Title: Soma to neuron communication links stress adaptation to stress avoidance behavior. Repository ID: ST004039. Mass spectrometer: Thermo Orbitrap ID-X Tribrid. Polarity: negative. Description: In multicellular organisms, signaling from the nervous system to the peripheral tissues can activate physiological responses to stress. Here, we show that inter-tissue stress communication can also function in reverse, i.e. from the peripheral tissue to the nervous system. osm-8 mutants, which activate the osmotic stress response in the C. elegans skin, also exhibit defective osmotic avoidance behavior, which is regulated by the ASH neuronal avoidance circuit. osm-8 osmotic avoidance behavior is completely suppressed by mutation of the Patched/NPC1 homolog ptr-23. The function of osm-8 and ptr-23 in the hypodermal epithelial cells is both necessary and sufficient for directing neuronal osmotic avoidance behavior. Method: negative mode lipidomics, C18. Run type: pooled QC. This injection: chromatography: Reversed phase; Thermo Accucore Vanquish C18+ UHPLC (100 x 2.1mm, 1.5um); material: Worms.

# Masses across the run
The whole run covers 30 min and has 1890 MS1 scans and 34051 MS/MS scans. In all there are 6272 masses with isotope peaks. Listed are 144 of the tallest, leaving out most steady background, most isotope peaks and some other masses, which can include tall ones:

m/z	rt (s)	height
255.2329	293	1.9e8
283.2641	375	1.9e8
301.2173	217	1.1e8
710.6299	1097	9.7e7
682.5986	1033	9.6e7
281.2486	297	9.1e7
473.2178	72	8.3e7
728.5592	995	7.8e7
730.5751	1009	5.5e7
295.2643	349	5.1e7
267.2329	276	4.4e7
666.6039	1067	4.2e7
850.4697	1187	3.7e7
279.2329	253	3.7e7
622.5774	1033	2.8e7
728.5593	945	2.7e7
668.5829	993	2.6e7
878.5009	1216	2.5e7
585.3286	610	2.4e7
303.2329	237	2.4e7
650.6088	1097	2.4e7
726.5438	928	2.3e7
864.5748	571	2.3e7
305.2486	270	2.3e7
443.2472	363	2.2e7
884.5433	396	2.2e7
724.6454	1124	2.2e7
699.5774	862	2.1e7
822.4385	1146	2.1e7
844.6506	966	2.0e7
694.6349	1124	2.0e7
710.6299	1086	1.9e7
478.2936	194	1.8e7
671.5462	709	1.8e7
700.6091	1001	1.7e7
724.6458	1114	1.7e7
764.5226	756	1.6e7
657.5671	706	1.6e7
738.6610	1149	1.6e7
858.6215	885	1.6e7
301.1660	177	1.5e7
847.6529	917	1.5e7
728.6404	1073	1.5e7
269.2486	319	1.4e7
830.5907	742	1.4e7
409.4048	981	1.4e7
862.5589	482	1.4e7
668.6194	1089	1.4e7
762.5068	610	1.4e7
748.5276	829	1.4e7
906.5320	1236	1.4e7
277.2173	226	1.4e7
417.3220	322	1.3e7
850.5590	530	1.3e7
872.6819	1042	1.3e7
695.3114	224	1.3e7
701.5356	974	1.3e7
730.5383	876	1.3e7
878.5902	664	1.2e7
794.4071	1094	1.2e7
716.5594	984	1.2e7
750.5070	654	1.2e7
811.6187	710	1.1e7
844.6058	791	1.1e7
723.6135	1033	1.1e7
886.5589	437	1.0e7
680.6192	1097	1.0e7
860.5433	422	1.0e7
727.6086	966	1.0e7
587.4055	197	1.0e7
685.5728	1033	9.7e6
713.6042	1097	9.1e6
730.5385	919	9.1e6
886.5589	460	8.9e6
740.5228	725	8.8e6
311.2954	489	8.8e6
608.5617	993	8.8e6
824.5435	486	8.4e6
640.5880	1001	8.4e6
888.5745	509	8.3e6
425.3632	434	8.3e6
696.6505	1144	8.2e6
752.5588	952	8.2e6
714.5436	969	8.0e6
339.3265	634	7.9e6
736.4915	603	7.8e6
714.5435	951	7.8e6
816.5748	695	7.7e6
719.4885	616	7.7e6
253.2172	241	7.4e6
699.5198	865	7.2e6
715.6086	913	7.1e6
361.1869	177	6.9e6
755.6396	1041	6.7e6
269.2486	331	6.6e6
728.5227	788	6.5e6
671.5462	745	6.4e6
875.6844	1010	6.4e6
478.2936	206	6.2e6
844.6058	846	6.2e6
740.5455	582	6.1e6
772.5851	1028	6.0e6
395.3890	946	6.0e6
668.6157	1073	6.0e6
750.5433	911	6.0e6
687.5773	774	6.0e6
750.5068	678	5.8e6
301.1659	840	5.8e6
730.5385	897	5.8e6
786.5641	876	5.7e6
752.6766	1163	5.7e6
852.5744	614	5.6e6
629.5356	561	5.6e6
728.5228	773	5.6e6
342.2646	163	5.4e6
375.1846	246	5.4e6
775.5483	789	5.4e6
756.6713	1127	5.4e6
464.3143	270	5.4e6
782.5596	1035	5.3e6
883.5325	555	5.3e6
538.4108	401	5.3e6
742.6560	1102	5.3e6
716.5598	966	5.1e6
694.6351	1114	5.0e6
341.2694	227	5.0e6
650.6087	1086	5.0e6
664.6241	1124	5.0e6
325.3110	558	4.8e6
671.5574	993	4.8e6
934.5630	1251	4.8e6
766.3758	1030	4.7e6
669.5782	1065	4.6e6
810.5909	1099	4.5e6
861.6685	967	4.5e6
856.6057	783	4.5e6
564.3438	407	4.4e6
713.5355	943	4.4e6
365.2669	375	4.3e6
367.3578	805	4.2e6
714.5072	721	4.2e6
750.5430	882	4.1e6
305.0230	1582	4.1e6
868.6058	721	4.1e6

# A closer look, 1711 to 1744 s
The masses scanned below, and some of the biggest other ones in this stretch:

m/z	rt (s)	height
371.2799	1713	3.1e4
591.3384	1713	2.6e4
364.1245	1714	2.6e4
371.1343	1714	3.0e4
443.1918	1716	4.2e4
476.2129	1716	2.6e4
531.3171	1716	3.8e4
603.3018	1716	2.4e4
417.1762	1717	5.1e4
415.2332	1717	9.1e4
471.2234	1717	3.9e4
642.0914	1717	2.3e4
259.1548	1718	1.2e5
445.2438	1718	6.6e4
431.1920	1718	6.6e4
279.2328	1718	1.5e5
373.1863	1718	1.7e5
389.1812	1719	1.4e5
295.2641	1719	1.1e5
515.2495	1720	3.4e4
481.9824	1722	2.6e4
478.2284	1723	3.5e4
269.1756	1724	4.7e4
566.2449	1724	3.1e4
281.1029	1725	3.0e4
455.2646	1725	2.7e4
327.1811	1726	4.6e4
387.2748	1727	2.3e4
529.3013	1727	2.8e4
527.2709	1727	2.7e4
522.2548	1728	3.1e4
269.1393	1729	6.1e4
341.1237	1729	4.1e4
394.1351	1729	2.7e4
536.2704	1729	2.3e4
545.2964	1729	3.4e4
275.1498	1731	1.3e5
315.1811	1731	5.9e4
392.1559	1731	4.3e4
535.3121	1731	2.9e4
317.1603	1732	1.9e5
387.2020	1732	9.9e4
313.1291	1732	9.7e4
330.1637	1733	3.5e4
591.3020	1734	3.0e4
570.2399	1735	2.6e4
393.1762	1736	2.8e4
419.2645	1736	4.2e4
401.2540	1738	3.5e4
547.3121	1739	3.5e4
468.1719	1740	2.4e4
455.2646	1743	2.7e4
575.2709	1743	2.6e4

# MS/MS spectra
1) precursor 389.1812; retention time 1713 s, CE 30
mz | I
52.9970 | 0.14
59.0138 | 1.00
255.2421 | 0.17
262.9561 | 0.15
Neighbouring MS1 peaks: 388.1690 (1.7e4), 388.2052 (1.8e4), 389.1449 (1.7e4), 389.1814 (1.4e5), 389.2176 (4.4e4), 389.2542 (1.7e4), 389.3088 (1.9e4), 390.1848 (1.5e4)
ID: Tentative composition C18H29O9-. (p = 0.72).
Annotated peaks:
59.0138 C2H3O2-

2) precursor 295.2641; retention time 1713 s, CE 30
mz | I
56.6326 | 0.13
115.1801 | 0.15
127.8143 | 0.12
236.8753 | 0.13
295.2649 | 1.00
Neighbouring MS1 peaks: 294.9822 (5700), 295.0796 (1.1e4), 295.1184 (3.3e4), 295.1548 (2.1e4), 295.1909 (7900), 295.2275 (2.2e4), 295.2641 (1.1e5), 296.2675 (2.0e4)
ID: Ion formula C19H35O2-; adduct and structure open. A better scan would help confirm this.

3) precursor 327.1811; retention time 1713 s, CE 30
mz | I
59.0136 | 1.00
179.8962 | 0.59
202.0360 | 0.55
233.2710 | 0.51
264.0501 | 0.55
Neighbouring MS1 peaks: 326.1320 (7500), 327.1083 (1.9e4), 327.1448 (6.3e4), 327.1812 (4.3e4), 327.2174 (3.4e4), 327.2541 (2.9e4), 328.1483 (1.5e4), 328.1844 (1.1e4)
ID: Tentative composition C17H27O6-. A better scan would help confirm this. The spectrum may be mixed.

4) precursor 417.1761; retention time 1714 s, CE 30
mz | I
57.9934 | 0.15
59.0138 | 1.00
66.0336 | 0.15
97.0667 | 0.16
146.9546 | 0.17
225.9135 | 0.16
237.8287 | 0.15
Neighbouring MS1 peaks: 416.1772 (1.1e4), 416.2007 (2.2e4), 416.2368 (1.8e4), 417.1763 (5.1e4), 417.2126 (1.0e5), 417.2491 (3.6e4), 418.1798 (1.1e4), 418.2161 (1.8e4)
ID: Tentative composition C19H29O10-. (p = 0.76) The spectrum may be mixed.
Annotated peaks:
97.0667 C6H9O-
59.0138 C2H3O2-

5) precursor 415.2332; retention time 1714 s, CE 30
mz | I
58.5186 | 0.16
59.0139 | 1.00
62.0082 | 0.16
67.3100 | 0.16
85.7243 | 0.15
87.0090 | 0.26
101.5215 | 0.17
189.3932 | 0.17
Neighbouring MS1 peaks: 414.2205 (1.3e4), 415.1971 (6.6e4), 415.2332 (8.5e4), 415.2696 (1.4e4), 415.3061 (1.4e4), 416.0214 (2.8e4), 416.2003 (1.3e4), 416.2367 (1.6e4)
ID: Ion formula C21H35O8-; adduct and structure open. (p = 0.94) The spectrum may be mixed.
Annotated peaks:
87.0090 C3H3O3-
59.0139 C2H3O2-

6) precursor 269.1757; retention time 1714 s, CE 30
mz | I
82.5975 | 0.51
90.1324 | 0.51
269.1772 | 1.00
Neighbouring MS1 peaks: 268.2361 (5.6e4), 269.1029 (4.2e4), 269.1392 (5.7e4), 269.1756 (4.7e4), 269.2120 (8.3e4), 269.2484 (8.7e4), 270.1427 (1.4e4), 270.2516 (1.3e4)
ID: Tentative composition C15H25O4-. A better scan would help confirm this. The spectrum may be mixed.

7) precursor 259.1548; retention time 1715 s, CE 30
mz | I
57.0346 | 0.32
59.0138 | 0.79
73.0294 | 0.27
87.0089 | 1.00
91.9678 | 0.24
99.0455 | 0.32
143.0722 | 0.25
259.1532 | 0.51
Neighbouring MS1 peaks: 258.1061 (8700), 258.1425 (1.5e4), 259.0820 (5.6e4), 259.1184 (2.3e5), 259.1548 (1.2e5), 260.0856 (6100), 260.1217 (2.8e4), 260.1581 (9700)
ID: Tentative formulas, best first: C13H23O5- 0.94. The first would be C13H24O5 as [M-H]-. If C13H23O5-: fragments: 143.0722 C7H11O3-, 99.0455 C5H7O2-, 87.0089 C3H3O3-, 73.0294 C3H5O2-, 59.0138 C2H3O2-, 57.0346 C3H5O-. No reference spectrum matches. The spectrum may be mixed.

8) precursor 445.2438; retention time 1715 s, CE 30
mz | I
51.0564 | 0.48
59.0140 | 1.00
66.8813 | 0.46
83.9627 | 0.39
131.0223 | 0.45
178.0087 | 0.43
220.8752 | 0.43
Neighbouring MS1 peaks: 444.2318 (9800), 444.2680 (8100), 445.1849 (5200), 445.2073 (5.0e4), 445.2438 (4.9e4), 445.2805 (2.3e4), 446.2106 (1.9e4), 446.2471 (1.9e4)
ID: Tentative composition C22H37O9-. A better scan would help confirm this. Some main peaks are unassigned, so the spectrum may be mixed. The spectrum may be mixed.

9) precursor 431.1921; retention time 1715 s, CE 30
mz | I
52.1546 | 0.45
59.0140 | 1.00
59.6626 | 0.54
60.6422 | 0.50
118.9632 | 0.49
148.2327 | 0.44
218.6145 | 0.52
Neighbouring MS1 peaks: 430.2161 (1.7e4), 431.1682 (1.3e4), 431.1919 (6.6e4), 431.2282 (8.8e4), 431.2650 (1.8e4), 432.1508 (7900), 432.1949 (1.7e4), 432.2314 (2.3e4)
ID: Ion formula C20H31O10-; adduct and structure open. A better scan would help confirm this. Some main peaks are unassigned, so the spectrum may be mixed. The spectrum may be mixed.

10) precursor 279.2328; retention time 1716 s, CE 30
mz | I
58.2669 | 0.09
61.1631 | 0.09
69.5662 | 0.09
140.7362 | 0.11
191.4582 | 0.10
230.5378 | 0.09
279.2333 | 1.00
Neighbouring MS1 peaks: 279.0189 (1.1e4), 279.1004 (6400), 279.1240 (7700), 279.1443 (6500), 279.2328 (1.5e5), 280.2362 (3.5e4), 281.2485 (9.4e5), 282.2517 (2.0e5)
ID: Ion formula C18H31O2-; adduct and structure open. A better scan would help confirm this.

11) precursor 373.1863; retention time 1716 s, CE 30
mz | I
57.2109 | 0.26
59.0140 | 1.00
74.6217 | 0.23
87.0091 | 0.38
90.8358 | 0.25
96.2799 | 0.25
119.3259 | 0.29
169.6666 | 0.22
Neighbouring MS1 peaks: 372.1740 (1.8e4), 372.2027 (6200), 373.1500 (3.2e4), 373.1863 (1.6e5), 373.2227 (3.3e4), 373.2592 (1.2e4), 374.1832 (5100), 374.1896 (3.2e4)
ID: Ion formula C18H29O8-; adduct and structure open. Some main peaks are unassigned, so the spectrum may be mixed.

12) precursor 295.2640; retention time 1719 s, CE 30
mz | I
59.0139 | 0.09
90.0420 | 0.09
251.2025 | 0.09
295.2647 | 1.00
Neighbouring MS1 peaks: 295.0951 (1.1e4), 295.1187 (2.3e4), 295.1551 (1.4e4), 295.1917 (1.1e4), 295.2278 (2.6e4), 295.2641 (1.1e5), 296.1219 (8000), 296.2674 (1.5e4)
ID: Ion formula C19H35O2-; adduct and structure open. (p = 0.93).
Annotated peaks:
295.2647 C19H35O2- (precursor)
251.2025 C16H27O2- (C3H8 lost)
59.0139 C2H3O2-

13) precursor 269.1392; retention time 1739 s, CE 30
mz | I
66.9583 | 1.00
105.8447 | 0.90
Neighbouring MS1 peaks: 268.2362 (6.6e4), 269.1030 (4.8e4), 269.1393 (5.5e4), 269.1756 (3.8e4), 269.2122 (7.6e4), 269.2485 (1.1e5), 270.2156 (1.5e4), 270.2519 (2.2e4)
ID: Tentative composition C14H21O5-. A better scan would help confirm this. The spectrum may be mixed.

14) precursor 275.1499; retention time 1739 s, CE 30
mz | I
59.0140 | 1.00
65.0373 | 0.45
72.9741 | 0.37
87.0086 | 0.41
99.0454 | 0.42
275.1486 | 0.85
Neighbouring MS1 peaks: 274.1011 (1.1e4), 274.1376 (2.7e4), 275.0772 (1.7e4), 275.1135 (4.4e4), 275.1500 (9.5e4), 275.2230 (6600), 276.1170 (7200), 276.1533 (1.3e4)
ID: Tentative composition C13H23O6-. (p = 0.90).
Annotated peaks:
275.1486 C13H23O6- (precursor)
99.0454 C5H7O2-
87.0086 C3H3O3-
59.0140 C2H3O2-

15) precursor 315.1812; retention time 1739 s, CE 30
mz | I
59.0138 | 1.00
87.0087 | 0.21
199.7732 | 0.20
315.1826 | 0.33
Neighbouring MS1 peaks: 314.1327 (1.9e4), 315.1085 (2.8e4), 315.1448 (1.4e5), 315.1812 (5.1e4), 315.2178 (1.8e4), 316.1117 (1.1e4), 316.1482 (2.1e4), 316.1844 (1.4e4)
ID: Tentative composition C16H27O6-. (p = 0.53) The spectrum may be mixed.
Annotated peaks:
315.1826 C16H27O6- (precursor)
87.0087 C3H3O3-
59.0138 C2H3O2-

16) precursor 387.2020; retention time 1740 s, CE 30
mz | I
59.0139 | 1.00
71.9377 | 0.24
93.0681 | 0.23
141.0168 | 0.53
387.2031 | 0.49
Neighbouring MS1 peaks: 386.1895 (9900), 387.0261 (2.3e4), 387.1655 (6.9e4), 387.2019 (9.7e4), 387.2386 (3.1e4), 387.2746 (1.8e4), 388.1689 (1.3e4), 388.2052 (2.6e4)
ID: Tentative composition C19H31O8-. A better scan would help confirm this. (p = 0.83) The spectrum may be mixed.
Annotated peaks:
387.2031 C19H31O8- (precursor)
59.0139 C2H3O2-

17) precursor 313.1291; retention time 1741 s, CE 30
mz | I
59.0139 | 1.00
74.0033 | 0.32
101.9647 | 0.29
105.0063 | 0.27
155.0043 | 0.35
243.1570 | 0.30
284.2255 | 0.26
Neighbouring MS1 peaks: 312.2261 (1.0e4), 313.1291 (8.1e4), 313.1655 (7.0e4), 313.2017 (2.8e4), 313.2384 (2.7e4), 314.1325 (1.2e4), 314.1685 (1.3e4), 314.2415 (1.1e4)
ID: Tentative composition C15H21O7-. A better scan would help confirm this. Some main peaks are unassigned, so the spectrum may be mixed. The spectrum may be mixed.

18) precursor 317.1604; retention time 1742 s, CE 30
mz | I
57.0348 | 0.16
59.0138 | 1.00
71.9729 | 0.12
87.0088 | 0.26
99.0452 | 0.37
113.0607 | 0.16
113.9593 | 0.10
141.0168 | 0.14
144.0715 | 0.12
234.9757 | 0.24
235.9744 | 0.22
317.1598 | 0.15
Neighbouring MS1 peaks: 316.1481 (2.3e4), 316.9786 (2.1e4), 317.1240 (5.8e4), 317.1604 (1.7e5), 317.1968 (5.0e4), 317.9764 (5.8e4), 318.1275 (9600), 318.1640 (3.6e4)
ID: Tentative composition C15H25O7-. (p = 0.84).
Annotated peaks:
317.1598 C15H25O7- (precursor)
113.0607 C6H9O2-
99.0452 C5H7O2-
87.0088 C3H3O3-
59.0138 C2H3O2-
57.0348 C3H5O-

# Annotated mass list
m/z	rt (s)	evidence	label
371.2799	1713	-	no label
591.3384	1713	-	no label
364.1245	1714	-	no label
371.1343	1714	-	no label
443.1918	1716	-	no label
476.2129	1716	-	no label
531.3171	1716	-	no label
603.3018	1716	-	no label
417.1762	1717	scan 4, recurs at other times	tentatively C19H29O10- (the spectrum may be mixed) (perhaps background, or a peak's tail)
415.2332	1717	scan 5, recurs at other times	C21H35O8- (the spectrum may be mixed) (perhaps background, or a peak's tail)
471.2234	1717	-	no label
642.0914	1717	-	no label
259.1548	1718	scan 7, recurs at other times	no label (perhaps background, or a peak's tail)
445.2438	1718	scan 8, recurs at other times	tentatively C22H37O9- (the spectrum may be mixed) (perhaps background, or a peak's tail)
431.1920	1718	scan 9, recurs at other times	probably C20H31O10- (the spectrum may be mixed) (perhaps background, or a peak's tail)
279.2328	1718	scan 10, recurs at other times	probably C18H31O2- (perhaps background, or a peak's tail)
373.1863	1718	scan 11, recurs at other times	probably C18H29O8- (the spectrum may be mixed) (perhaps background, or a peak's tail)
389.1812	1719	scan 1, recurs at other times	tentatively C18H29O9- (perhaps background, or a peak's tail)
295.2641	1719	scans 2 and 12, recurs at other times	probably C19H35O2- (perhaps background, or a peak's tail)
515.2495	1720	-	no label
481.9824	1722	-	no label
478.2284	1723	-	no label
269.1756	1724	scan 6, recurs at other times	tentatively C15H25O4- (the spectrum may be mixed) (perhaps background, or a peak's tail)
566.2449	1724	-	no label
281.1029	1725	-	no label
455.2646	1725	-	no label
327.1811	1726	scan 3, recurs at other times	tentatively C17H27O6- (the spectrum may be mixed) (perhaps background, or a peak's tail)
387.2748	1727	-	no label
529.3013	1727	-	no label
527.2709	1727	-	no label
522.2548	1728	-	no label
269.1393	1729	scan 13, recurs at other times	tentatively C14H21O5- (the spectrum may be mixed) (perhaps background, or a peak's tail)
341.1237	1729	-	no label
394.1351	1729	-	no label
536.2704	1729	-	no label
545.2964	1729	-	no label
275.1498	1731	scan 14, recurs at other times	tentatively C13H23O6- (perhaps background, or a peak's tail)
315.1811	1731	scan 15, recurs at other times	tentatively C16H27O6- (the spectrum may be mixed) (perhaps background, or a peak's tail)
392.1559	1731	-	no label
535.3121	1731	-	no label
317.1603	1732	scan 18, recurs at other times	tentatively C15H25O7- (perhaps background, or a peak's tail)
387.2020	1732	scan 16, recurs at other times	tentatively C19H31O8- (the spectrum may be mixed) (perhaps background, or a peak's tail)
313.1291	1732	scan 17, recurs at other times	tentatively C15H21O7- (the spectrum may be mixed) (perhaps background, or a peak's tail)
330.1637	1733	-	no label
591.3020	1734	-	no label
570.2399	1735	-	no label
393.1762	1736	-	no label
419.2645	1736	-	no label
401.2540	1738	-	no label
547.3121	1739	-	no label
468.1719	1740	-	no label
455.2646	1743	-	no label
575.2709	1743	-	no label